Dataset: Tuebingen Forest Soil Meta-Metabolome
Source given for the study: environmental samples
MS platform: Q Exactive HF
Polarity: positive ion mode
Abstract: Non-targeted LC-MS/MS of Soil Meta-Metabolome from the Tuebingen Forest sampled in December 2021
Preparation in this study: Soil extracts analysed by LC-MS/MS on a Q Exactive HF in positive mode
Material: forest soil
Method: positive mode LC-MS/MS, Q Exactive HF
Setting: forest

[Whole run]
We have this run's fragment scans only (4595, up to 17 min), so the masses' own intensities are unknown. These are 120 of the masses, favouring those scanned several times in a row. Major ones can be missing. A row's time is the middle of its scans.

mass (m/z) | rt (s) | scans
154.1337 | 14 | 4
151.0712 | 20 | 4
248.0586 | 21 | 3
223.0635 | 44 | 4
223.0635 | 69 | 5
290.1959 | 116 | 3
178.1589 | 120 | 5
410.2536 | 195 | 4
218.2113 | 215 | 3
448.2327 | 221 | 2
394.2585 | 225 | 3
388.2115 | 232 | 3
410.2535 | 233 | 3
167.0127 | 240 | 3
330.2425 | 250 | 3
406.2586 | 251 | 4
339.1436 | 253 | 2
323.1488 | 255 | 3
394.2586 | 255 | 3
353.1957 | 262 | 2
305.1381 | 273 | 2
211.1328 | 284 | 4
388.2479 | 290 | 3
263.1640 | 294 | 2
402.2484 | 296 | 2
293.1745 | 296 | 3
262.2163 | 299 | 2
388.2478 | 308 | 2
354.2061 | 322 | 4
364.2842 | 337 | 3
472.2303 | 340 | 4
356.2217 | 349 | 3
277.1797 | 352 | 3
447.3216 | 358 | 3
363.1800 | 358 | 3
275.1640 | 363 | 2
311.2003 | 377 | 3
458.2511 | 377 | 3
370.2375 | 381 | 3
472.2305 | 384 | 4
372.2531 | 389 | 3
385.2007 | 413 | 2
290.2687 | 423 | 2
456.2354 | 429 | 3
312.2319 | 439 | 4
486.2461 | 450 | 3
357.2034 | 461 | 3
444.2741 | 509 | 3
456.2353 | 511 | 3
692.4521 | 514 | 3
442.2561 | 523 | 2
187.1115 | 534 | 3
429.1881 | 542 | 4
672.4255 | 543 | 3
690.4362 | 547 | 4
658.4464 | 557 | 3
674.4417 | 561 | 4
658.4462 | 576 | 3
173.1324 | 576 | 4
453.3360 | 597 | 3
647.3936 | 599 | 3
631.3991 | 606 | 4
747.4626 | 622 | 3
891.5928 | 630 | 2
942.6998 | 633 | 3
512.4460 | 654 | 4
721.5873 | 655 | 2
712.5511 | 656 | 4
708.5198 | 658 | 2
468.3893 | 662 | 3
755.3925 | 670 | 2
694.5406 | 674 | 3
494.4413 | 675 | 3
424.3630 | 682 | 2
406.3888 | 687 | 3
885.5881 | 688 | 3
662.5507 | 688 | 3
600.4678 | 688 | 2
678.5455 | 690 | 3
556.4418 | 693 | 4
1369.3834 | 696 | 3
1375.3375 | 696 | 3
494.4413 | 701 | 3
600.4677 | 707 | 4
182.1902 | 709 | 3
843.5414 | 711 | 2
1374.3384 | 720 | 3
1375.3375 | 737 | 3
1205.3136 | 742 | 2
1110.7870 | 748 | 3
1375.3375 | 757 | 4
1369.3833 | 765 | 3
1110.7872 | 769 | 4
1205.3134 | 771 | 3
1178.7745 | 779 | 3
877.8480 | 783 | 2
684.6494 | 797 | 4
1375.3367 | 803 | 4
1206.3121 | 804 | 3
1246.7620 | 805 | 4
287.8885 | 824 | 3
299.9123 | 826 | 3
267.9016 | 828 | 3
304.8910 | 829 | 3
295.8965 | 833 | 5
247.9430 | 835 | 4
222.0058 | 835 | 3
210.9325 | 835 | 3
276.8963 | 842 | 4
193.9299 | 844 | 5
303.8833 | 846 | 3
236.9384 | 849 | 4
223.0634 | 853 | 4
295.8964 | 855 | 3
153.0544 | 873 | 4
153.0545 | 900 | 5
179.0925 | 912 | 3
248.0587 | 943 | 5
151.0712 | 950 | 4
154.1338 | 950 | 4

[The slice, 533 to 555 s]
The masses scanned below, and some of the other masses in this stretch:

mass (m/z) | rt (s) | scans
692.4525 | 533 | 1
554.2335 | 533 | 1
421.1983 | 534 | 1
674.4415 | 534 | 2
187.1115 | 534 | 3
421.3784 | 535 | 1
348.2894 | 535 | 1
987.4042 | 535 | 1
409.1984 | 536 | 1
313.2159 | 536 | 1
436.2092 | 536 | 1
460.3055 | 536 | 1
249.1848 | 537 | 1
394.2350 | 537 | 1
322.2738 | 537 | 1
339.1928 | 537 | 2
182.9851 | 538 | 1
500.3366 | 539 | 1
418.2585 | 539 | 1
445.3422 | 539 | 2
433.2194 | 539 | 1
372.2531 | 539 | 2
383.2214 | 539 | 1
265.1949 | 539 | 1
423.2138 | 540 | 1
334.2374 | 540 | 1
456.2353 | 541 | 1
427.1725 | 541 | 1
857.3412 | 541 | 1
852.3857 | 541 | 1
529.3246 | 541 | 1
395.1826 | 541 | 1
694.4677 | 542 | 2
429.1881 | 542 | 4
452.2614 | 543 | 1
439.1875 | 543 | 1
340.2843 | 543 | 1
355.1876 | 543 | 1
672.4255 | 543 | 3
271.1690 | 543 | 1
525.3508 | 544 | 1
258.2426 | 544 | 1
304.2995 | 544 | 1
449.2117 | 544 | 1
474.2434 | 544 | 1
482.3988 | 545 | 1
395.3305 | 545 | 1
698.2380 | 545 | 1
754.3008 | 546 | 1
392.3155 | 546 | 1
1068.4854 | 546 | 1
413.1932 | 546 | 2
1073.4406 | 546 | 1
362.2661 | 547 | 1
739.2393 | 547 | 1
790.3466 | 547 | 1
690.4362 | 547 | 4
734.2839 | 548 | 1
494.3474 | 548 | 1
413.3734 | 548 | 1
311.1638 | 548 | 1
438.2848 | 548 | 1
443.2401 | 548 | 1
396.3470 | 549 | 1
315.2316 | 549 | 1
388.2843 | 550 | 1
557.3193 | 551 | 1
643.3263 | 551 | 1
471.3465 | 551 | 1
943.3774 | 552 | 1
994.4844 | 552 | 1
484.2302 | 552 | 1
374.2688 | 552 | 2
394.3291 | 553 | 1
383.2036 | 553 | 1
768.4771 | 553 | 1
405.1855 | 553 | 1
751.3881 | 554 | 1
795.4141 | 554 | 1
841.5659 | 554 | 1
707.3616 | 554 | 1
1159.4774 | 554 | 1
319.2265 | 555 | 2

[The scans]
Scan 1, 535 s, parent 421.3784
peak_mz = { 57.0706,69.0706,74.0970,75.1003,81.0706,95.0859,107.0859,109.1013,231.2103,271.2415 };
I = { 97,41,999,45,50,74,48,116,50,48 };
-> Small ions: 109.1013 C8H13+, 95.0859 C7H11+.

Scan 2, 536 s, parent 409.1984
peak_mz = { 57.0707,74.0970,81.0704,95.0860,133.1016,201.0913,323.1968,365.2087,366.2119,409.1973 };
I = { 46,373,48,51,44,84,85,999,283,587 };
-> Tentative composition C23H30NaO5+. Confidence 0.65.
Peaks: 57.0707 C4H9+; 81.0704 C6H9+; 95.0860 C7H11+; 201.0913 C13H13O2+; 365.2087 C22H30NaO3+; 409.1973 precursor

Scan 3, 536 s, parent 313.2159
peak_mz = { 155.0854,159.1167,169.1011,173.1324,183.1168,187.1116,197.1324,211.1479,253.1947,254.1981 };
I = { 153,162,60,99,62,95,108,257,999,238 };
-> Ion formula C21H29O2+; adduct and structure open. Confidence 1.00.
Peaks: 155.0854 C12H11+; 169.1011 C13H13+; 183.1168 C14H15+; 187.1116 C13H15O+; 197.1324 C15H17+; 211.1479 C16H19+; 253.1947 C19H25+

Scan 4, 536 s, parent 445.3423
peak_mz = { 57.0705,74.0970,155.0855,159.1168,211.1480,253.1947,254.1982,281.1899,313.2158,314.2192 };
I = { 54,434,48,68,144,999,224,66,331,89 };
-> Tentative composition C27H45N2O3+. Another ion of the same compound would help confirm this. Confidence 0.51.
Peaks: 57.0705 C4H9+; 74.0970 C4H12N+; 155.0855 C12H11+; 211.1480 C16H19+; 253.1947 C19H25+; 313.2158 C21H29O2+

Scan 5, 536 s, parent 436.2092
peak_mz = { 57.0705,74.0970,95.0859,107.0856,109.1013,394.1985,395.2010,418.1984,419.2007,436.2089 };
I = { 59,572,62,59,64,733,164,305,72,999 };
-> Tentative composition C24H31NNaO5+. Another ion of the same compound would help confirm this. Confidence 0.56.
Peaks: 57.0705 C4H9+; 74.0970 C4H12N+; 95.0859 C7H11+; 107.0856 C8H11+; 109.1013 C8H13+; 394.1985 C22H29NNaO4+; 418.1984 C24H29NNaO4+; 436.2089 precursor

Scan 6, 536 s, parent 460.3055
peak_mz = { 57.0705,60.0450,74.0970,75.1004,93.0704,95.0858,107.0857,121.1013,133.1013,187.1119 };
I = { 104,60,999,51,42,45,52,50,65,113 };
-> Tentative composition C27H42NO5+. Confidence 0.77.
Peaks: 57.0705 C4H9+; 60.0450 C2H6NO+; 74.0970 C4H12N+; 93.0704 C7H9+; 95.0858 C7H11+; 107.0857 C8H11+; 187.1119 C13H15O+

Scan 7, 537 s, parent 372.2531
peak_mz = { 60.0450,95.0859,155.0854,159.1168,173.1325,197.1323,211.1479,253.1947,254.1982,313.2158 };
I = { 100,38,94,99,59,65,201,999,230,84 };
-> Likely formula C23H33NO3 ([M+H]+, ion C23H34NO3+). Confidence 0.93. Likely class: Prenol lipids.
Candidates for C23H33NO3 [M+H]+, with the chance of each: COC(=O)C1(C)CCCC2(C)c3ccc(C(C)C)cc3C(NC(C)=O)CC12 (in silico) 0.12; not listed 0.88
Peaks: 60.0450 C2H6NO+; 155.0854 C12H11+; 197.1323 C15H17+; 211.1479 C16H19+; 253.1947 C19H25+; 313.2158 C21H29O2+

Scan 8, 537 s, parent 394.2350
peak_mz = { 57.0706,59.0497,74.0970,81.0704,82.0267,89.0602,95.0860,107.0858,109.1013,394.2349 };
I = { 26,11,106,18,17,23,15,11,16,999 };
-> Appears at about the same time as scan 7, and the two masses fit one molecule, C23H33NO3, as [M+H]+ there and [M+Na]+ here. That would make the ion C23H33NNaO3+.
Peaks: 57.0706 C4H9+; 59.0497 C3H7O+; 74.0970 C4H12N+; 81.0704 C6H9+; 82.0267 C2H5NNaO+; 95.0860 C7H11+; 107.0858 C8H11+; 109.1013 C8H13+; 394.2349 precursor

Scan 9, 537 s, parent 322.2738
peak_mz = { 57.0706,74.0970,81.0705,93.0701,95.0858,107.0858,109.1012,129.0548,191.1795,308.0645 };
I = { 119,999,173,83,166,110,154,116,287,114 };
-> Ion formula C20H36NO2+; adduct and structure open. Confidence 1.00.
Peaks: 57.0706 C4H9+; 81.0705 C6H9+; 93.0701 C7H9+; 95.0858 C7H11+; 107.0858 C8H11+; 109.1012 C8H13+; 191.1795 C14H23+

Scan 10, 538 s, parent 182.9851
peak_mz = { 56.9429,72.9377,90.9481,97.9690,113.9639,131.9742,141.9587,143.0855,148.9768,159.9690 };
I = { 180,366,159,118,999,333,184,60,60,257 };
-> Likely inorganic or metal-containing ion. Confidence 0.80.

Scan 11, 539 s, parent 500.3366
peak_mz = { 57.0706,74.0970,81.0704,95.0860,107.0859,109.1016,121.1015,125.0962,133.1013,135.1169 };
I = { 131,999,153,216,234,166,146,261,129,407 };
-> Tentative composition C30H46NO5+. Confidence 0.85.
Peaks: 57.0706 C4H9+; 81.0704 C6H9+; 95.0860 C7H11+; 107.0859 C8H11+; 109.1016 C8H13+; 125.0962 C8H13O+

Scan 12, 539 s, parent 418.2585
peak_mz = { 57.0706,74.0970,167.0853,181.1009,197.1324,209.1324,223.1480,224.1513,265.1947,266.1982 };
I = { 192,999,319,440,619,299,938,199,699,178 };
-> Ion formula C24H36NO5+; adduct and structure open. Confidence 0.99.
Peaks: 57.0706 C4H9+; 167.0853 C13H11+; 181.1009 C14H13+; 197.1324 C15H17+; 209.1324 C16H17+; 223.1480 C17H19+; 265.1947 C20H25+

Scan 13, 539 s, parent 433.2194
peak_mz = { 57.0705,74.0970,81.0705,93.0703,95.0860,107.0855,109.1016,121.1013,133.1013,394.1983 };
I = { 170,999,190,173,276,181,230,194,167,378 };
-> Tentative composition C22H34NaO7+. Another ion of the same compound would help confirm this. Confidence 0.87.
Peaks: 57.0705 C4H9+; 81.0705 C6H9+; 93.0703 C7H9+; 95.0860 C7H11+; 107.0855 C8H11+; 109.1016 C8H13+

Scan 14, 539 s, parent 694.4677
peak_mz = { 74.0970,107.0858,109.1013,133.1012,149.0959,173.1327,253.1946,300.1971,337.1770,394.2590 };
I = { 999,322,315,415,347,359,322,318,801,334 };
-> Small ions: 149.0959 C10H13O+, 109.1013 C8H13+, 107.0858 C8H11+.

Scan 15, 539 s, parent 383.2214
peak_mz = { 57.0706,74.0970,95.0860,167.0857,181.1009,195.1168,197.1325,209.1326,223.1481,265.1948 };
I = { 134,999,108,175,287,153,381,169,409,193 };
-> Tentative composition C24H31O4+. Confidence 0.86.
Peaks: 57.0706 C4H9+; 95.0860 C7H11+; 167.0857 C13H11+; 181.1009 C14H13+; 195.1168 C15H15+; 197.1325 C15H17+; 209.1326 C16H17+; 223.1481 C17H19+; 265.1948 C20H25+

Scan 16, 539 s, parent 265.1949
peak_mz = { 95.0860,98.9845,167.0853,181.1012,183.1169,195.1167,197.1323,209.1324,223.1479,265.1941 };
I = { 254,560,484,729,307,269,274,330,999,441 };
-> Ion formula C20H25+; adduct and structure open. Confidence 1.00.
Peaks: 95.0860 C7H11+; 167.0853 C13H11+; 181.1012 C14H13+; 183.1169 C14H15+; 195.1167 C15H15+; 197.1323 C15H17+; 209.1324 C16H17+; 223.1479 C17H19+; 265.1941 precursor

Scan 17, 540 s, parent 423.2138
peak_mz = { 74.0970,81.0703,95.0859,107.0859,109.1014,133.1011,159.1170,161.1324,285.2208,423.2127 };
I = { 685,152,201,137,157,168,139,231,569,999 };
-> Ion formula C24H32NaO5+; adduct and structure open. Another ion of the same compound would help confirm this. Confidence 0.94.
Peaks: 81.0703 C6H9+; 95.0859 C7H11+; 107.0859 C8H11+; 109.1014 C8H13+; 161.1324 C12H17+; 285.2208 C20H29O+; 423.2127 precursor

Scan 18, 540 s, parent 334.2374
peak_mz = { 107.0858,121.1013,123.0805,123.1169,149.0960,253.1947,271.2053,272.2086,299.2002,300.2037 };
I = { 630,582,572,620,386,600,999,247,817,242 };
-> Ion formula C20H32NO3+; adduct and structure open. Confidence 1.00.
Peaks: 107.0858 C8H11+; 123.0805 C8H11O+; 123.1169 C9H15+; 149.0960 C10H13O+; 253.1947 C19H25+; 271.2053 C19H27O+; 299.2002 C20H27O2+

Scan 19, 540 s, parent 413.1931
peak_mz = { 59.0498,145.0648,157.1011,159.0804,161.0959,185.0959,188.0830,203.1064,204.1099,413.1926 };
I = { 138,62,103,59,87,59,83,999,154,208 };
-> Likely formula C22H30O6 ([M+Na]+, ion C22H30NaO6+). Confidence 0.79.
Peaks: 59.0498 C3H7O+; 145.0648 C10H9O+; 157.1011 C12H13+; 159.0804 C11H11O+; 161.0959 C11H13O+; 185.0959 C13H13O+; 203.1064 C13H15O2+; 413.1926 precursor

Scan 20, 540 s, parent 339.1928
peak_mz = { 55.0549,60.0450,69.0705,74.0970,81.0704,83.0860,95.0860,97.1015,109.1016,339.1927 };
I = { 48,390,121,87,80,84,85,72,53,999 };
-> Likely formula C20H28O3 ([M+Na]+, ion C20H28NaO3+). Confidence 0.98.
Peaks: 55.0549 C4H7+; 69.0705 C5H9+; 81.0704 C6H9+; 83.0860 C6H11+; 95.0860 C7H11+; 97.1015 C7H13+; 109.1016 C8H13+; 339.1927 precursor

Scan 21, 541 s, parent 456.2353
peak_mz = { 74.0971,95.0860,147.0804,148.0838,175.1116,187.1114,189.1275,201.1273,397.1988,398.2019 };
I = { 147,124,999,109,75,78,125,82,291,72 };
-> Tentative composition C24H35NNaO6+. Another ion of the same compound would help confirm this. Confidence 0.69.
Peaks: 74.0971 C4H12N+; 95.0860 C7H11+; 147.0804 C10H11O+; 175.1116 C12H15O+; 187.1114 C13H15O+; 189.1275 C13H17O+; 201.1273 C14H17O+; 397.1988 C22H30NaO5+

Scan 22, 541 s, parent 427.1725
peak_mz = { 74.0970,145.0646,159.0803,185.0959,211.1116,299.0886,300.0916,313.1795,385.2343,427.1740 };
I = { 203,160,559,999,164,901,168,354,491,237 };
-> Tentative composition C22H28NaO7+. Confidence 0.65.
Peaks: 145.0646 C10H9O+; 159.0803 C11H11O+; 185.0959 C13H13O+; 211.1116 C15H15O+; 299.0886 C15H16NaO5+; 313.1795 C20H25O3+; 427.1740 precursor

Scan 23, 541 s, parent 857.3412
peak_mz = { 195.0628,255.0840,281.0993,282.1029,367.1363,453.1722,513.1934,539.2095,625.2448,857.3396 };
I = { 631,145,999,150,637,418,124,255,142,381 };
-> Likely formula C38H58O20 ([M+Na]+, ion C38H58NaO20+). Confidence 0.80.
Candidates for C38H58O20 [M+Na]+, with the chance of each: CC(=O)OC(C)CC(=O)OC(C)CC(=O)OC(C)CC(=O)OC(C)CC(=O)OC(C)CC(=O)OC(C)CC(=O)OC(C)CC(=O)OC(C)CC(=O)OC(C)CC(=O)O (in silico) 0.22; not listed 0.78
Peaks: 195.0628 C8H12NaO4+; 255.0840 C10H16NaO6+; 281.0993 C12H18NaO6+; 367.1363 C16H24NaO8+; 453.1722 C20H30NaO10+; 513.1934 C22H34NaO12+; 539.2095 C24H36NaO12+; 857.3396 precursor

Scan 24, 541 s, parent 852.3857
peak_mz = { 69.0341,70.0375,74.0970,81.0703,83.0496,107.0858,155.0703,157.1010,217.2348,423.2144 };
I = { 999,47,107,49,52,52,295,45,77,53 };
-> Appears at about the same time as scan 23, and together they fit one molecule, C38H58O20, as [M+Na]+ there and [M+NH4]+ here. The ion is then C38H62NO20+.
Peaks: 69.0341 C4H5O+; 81.0703 C6H9+; 83.0496 C5H7O+; 107.0858 C8H11+; 155.0703 C8H11O3+; 157.1010 C12H13+

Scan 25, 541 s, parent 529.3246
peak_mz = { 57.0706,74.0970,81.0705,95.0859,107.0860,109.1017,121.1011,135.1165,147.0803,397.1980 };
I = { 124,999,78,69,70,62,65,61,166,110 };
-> Small ions: 147.0803 C10H11O+, 107.0860 C8H11+, 95.0859 C7H11+.

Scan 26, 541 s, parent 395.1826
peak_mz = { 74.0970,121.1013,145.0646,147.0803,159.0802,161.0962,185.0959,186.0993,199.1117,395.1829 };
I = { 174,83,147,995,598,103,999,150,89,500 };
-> Likely formula C22H28O5 ([M+Na]+, ion C22H28NaO5+). Confidence 0.81.
Peaks: 145.0646 C10H9O+; 147.0803 C10H11O+; 159.0802 C11H11O+; 161.0962 C11H13O+; 185.0959 C13H13O+; 199.1117 C14H15O+; 395.1829 precursor

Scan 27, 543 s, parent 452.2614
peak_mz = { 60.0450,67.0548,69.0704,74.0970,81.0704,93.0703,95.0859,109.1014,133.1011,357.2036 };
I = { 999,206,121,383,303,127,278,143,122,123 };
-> Ion formula C22H39NNaO7+; adduct and structure open. Another ion of the same compound would help confirm this. Confidence 0.94.
Peaks: 60.0450 C2H6NO+; 67.0548 C5H7+; 69.0704 C5H9+; 74.0970 C4H12N+; 81.0704 C6H9+; 93.0703 C7H9+; 95.0859 C7H11+; 109.1014 C8H13+

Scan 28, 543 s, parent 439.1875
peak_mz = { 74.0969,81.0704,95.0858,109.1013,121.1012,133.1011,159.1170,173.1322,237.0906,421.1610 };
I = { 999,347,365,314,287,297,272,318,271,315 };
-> Likely formula C24H32O5 ([M+K]+, ion C24H32KO5+). Another ion of the same compound would help confirm this. Confidence 0.78.
Peaks: 81.0704 C6H9+; 95.0858 C7H11+; 109.1013 C8H13+; 237.0906 C16H13O2+

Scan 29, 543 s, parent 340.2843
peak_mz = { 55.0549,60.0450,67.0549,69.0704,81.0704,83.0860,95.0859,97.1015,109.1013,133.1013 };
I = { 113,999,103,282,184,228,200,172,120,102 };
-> Likely formula C20H37NO3 ([M+H]+, ion C20H38NO3+). Confidence 0.84.
Peaks: 55.0549 C4H7+; 60.0450 C2H6NO+; 67.0549 C5H7+; 69.0704 C5H9+; 81.0704 C6H9+; 83.0860 C6H11+; 95.0859 C7H11+; 97.1015 C7H13+; 109.1013 C8H13+

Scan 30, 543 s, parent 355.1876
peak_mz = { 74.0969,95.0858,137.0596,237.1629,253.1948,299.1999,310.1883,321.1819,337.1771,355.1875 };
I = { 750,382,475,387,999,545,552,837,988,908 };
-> Likely formula C20H28O4 ([M+Na]+, ion C20H28NaO4+). Confidence 0.94.
Peaks: 95.0858 C7H11+; 137.0596 C8H9O2+; 253.1948 C19H25+; 337.1771 C20H26NaO3+; 355.1875 precursor

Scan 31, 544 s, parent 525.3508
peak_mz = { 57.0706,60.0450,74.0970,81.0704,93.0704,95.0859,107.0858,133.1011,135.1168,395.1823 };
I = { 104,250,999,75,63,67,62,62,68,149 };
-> Small ions: 107.0858 C8H11+, 95.0859 C7H11+, 93.0704 C7H9+, 81.0704 C6H9+.

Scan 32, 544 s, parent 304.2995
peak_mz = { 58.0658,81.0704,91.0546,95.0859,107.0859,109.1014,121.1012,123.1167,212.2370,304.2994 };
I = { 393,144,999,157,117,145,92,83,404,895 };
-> Likely Benzododecinium, CCCCCCCCCCCC[N+](C)(C)Cc1ccccc1 or a close isomer (C21H38N, [M]+). This scan alone may not settle the call. Confidence 0.81.
Peaks: 58.0658 C3H8N+; 81.0704 C6H9+; 91.0546 C7H7+; 95.0859 C7H11+; 107.0859 C8H11+; 109.1014 C8H13+; 123.1167 C9H15+; 212.2370 C14H30N+; 304.2994 precursor

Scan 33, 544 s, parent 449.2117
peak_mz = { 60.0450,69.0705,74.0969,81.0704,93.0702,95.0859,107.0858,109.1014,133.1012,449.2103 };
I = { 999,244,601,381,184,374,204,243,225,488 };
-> Small ions: 109.1014 C8H13+, 107.0858 C8H11+, 95.0859 C7H11+, 93.0702 C7H9+, 81.0704 C6H9+, 74.0969 C4H12N+.

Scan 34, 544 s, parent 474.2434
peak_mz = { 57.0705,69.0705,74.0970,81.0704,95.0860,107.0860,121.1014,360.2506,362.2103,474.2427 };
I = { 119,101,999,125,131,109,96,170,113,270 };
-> Tentative composition C21H36N3O9+. This spectrum alone may not be enough to confirm it. Confidence 0.54.
Candidates for C21H35N3O9 [M+H]+, with the chance of each: CC(C)C(NCC(=O)C(O)C(O)C(O)CO)C(=O)N1CCCC1C(=O)N1CCCC1C(=O)O (in silico) 0.10; not listed 0.90
Peaks: 57.0705 C4H9+; 69.0705 C5H9+; 74.0970 C4H12N+; 81.0704 C6H9+; 95.0860 C7H11+; 107.0860 C8H11+; 474.2427 precursor

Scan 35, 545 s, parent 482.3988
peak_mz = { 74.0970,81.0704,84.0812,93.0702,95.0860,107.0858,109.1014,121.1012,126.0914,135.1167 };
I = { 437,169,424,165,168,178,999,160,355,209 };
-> Ion formula C32H52NO2+; adduct and structure open. This scan alone may not settle the call. Confidence 0.93.
Peaks: 74.0970 C4H12N+; 81.0704 C6H9+; 84.0812 C5H10N+; 93.0702 C7H9+; 95.0860 C7H11+; 107.0858 C8H11+; 109.1014 C8H13+; 126.0914 C7H12NO+

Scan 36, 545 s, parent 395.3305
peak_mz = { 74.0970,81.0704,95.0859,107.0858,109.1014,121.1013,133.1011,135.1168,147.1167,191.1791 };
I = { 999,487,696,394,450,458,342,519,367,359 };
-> Tentative composition C28H43O+. Confidence 0.87.
Candidates, with the chance of each: 1alpha-hydroxyvitamin D2, C=C1C(=CC=C2CCCC3(C)C2CCC3C(C)C=CC(C)C(C)C)CC(O)CC1O as [M+H-H2O]+ 0.20; ergosta-5,7,22,24(28)-tetraen-3beta-ol, C=C(C=CC(C)C1CCC2C3=CC=C4CC(O)CCC4(C)C3CCC21C)C(C)C as [M+H]+ 0.03; not listed 0.77
Peaks: 81.0704 C6H9+; 95.0859 C7H11+; 107.0858 C8H11+; 109.1014 C8H13+; 191.1791 C14H23+

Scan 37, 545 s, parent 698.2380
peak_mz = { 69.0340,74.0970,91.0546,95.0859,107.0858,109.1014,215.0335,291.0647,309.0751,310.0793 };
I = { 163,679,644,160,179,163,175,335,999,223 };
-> Small ions: 109.1014 C8H13+, 107.0858 C8H11+, 95.0859 C7H11+, 91.0546 C7H7+.

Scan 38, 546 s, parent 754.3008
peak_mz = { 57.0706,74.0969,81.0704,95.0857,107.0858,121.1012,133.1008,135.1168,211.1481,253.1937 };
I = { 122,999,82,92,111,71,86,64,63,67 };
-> Formula candidates: C46H44NO9+ 0.47. Small ions: 107.0858 C8H11+, 95.0857 C7H11+, 81.0704 C6H9+, 74.0969 C4H12N+.

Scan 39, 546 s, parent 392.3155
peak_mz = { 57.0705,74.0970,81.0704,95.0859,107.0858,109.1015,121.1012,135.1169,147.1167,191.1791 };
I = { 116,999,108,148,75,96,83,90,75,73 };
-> Ion formula C24H42NO3+; adduct and structure open. Confidence 0.98.
Peaks: 57.0705 C4H9+; 81.0704 C6H9+; 95.0859 C7H11+; 107.0858 C8H11+; 109.1015 C8H13+; 191.1791 C14H23+

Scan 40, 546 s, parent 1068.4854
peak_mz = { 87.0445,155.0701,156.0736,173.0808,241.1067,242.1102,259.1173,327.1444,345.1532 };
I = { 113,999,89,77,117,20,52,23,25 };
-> Likely formula C48H74O25 ([M+NH4]+, ion C48H78NO25+). Confidence 0.90.
Candidates for C48H74O25 [M+NH4]+, with the chance of each: CC(O)CC(=O)OC(C)CC(=O)OC(C)CC(=O)OC(C)CC(=O)OC(C)CC(=O)OC(C)CC(=O)OC(C)CC(=O)OC(C)CC(=O)OC(C)CC(=O)OC(C)CC(=O)OC(C)CC(=O)OC(C)CC(=O)O (in silico) 0.21; not listed 0.79
Peaks: 87.0445 C4H7O2+; 155.0701 C8H11O3+; 173.0808 C8H13O4+; 241.1067 C12H17O5+; 259.1173 C12H19O6+

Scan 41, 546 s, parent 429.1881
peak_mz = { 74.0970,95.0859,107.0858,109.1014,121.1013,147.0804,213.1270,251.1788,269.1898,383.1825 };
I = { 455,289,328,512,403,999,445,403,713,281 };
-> Likely formula C22H30O7 ([M+Na]+, ion C22H30NaO7+). Confidence 0.78.
Peaks: 95.0859 C7H11+; 107.0858 C8H11+; 109.1014 C8H13+; 147.0804 C10H11O+; 213.1270 C15H17O+; 251.1788 C19H23+; 269.1898 C19H25O+; 383.1825 C21H28NaO5+

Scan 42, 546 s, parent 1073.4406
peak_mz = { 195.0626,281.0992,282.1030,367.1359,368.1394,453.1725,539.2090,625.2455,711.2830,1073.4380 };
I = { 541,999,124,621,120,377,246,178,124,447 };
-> Elutes with scan 40, and the two masses fit one molecule, C48H74O25, as [M+NH4]+ there and [M+Na]+ here. So this ion is probably C48H74NaO25+.
Candidates for C48H74O25 [M+Na]+, with the chance of each: CC(O)CC(=O)OC(C)CC(=O)OC(C)CC(=O)OC(C)CC(=O)OC(C)CC(=O)OC(C)CC(=O)OC(C)CC(=O)OC(C)CC(=O)OC(C)CC(=O)OC(C)CC(=O)OC(C)CC(=O)OC(C)CC(=O)O (in silico) 0.22; not listed 0.78
Peaks: 195.0626 C8H12NaO4+; 281.0992 C12H18NaO6+; 367.1359 C16H24NaO8+; 453.1725 C20H30NaO10+; 625.2455 C28H42NaO14+; 711.2830 C32H48NaO16+; 1073.4380 precursor

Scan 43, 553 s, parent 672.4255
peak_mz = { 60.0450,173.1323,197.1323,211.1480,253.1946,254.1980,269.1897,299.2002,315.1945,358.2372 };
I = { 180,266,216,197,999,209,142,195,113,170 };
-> Not annotated.

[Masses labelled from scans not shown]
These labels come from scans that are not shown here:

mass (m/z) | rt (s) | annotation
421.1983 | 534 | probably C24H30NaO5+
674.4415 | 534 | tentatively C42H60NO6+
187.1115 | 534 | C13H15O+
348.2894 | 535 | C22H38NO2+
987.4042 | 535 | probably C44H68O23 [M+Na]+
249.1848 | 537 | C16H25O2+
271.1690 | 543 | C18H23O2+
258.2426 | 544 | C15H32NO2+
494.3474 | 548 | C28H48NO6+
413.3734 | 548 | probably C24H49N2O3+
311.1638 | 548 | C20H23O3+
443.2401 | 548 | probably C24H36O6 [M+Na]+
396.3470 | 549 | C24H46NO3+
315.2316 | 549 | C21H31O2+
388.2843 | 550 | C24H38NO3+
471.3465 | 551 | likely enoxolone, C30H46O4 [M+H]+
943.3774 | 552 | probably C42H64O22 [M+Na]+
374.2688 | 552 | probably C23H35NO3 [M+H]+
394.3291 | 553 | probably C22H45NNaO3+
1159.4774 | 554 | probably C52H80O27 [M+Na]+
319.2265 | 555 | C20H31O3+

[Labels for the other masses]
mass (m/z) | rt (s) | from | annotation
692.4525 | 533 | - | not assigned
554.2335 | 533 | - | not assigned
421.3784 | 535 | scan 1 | not assigned
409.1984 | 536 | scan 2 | tentatively C23H30NaO5+
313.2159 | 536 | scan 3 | C21H29O2+
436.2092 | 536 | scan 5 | tentatively C24H31NNaO5+
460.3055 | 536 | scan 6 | tentatively C27H42NO5+
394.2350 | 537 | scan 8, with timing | probably [M+Na]+ of the molecule that gives 372.2531 (C23H33NO3)
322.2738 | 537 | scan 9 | C20H36NO2+
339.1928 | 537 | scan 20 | probably C20H28O3 [M+Na]+
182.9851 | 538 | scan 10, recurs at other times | probably an inorganic or metal-containing ion (perhaps background, or a peak's tail)
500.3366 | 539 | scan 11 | tentatively C30H46NO5+
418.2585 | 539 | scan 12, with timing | probably [M+NH4]+ of the molecule that gives 439.1875 (C24H32O5)
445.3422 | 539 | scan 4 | tentatively C27H45N2O3+
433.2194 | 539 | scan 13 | tentatively C22H34NaO7+
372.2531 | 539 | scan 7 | probably C23H33NO3 [M+H]+
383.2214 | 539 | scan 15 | tentatively C24H31O4+
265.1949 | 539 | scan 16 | C20H25+
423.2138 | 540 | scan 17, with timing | probably [M+Na]+ of the molecule that gives 439.1875 (C24H32O5)
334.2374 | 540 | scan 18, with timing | probably [M+NH4]+ of the molecule that gives 339.1928 (C20H28O3)
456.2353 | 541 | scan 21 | tentatively C24H35NNaO6+
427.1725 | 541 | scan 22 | tentatively C22H28NaO7+
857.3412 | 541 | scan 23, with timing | probably [M+Na]+ of the molecule that gives 852.3857 (C38H58O20)
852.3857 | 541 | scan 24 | probably C38H58O20 [M+NH4]+
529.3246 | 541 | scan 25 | not assigned
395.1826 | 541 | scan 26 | probably C22H28O5 [M+Na]+
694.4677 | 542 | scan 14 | not assigned
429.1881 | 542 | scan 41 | probably C22H30O7 [M+Na]+
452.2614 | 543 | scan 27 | probably C22H39NNaO7+
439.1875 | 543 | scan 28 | probably C24H32O5 [M+K]+
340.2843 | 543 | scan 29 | probably C20H37NO3 [M+H]+
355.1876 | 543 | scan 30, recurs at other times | probably C20H28O4 [M+Na]+ (perhaps background, or a peak's tail)
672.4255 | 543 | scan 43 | not assigned
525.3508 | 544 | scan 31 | not assigned
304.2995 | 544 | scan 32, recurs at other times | likely Benzododecinium or an isomer, C21H38N [M]+, usually a lab contaminant (perhaps background, or a peak's tail)
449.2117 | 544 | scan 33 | not assigned
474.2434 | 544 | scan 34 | tentatively C21H36N3O9+
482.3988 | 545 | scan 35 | probably C32H52NO2+
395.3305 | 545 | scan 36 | tentatively C28H43O+
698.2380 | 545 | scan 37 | not assigned
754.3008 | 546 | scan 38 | not assigned
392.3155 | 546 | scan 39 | C24H42NO3+
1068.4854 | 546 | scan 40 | probably C48H74O25 [M+NH4]+
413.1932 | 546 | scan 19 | probably C22H30O6 [M+Na]+
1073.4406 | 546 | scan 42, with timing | probably [M+Na]+ of the molecule that gives 1068.4854 (C48H74O25)
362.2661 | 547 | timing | probably [M+Na]+ of the molecule that gives 340.2843 (C20H37NO3)
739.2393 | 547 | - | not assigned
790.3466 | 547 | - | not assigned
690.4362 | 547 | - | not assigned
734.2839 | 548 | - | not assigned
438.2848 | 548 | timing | probably [M+NH4]+ of the molecule that gives 443.2401 (C24H36O6)
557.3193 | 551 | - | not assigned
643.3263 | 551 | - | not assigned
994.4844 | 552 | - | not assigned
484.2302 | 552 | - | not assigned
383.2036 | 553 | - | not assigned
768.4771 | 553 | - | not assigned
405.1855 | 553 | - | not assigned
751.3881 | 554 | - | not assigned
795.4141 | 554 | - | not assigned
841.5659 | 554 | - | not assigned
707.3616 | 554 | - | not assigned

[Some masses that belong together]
- At 537 s, 2 masses probably come from one molecule, C20H28O3: 339.1928 [M+Na]+ and 334.2374 [M+NH4]+.
- At 539 s, 2 masses probably come from one molecule, C23H33NO3: 372.2531 [M+H]+ and 394.2350 [M+Na]+.
- At 541 s, 2 masses probably come from one molecule, C38H58O20: 852.3857 [M+NH4]+ and 857.3412 [M+Na]+.
- At 543 s, 3 masses probably come from one molecule, C24H32O5: 439.1875 [M+K]+, 423.2138 [M+Na]+ and 418.2585 [M+NH4]+.
- At 543 s, 2 masses probably come from one molecule, C20H37NO3: 340.2843 [M+H]+ and 362.2661 [M+Na]+.
- At 546 s, 2 masses probably come from one molecule, C48H74O25: 1068.4854 [M+NH4]+ and 1073.4406 [M+Na]+.
- At 548 s, 2 masses probably come from one molecule, C24H36O6: 443.2401 [M+Na]+ and 438.2848 [M+NH4]+.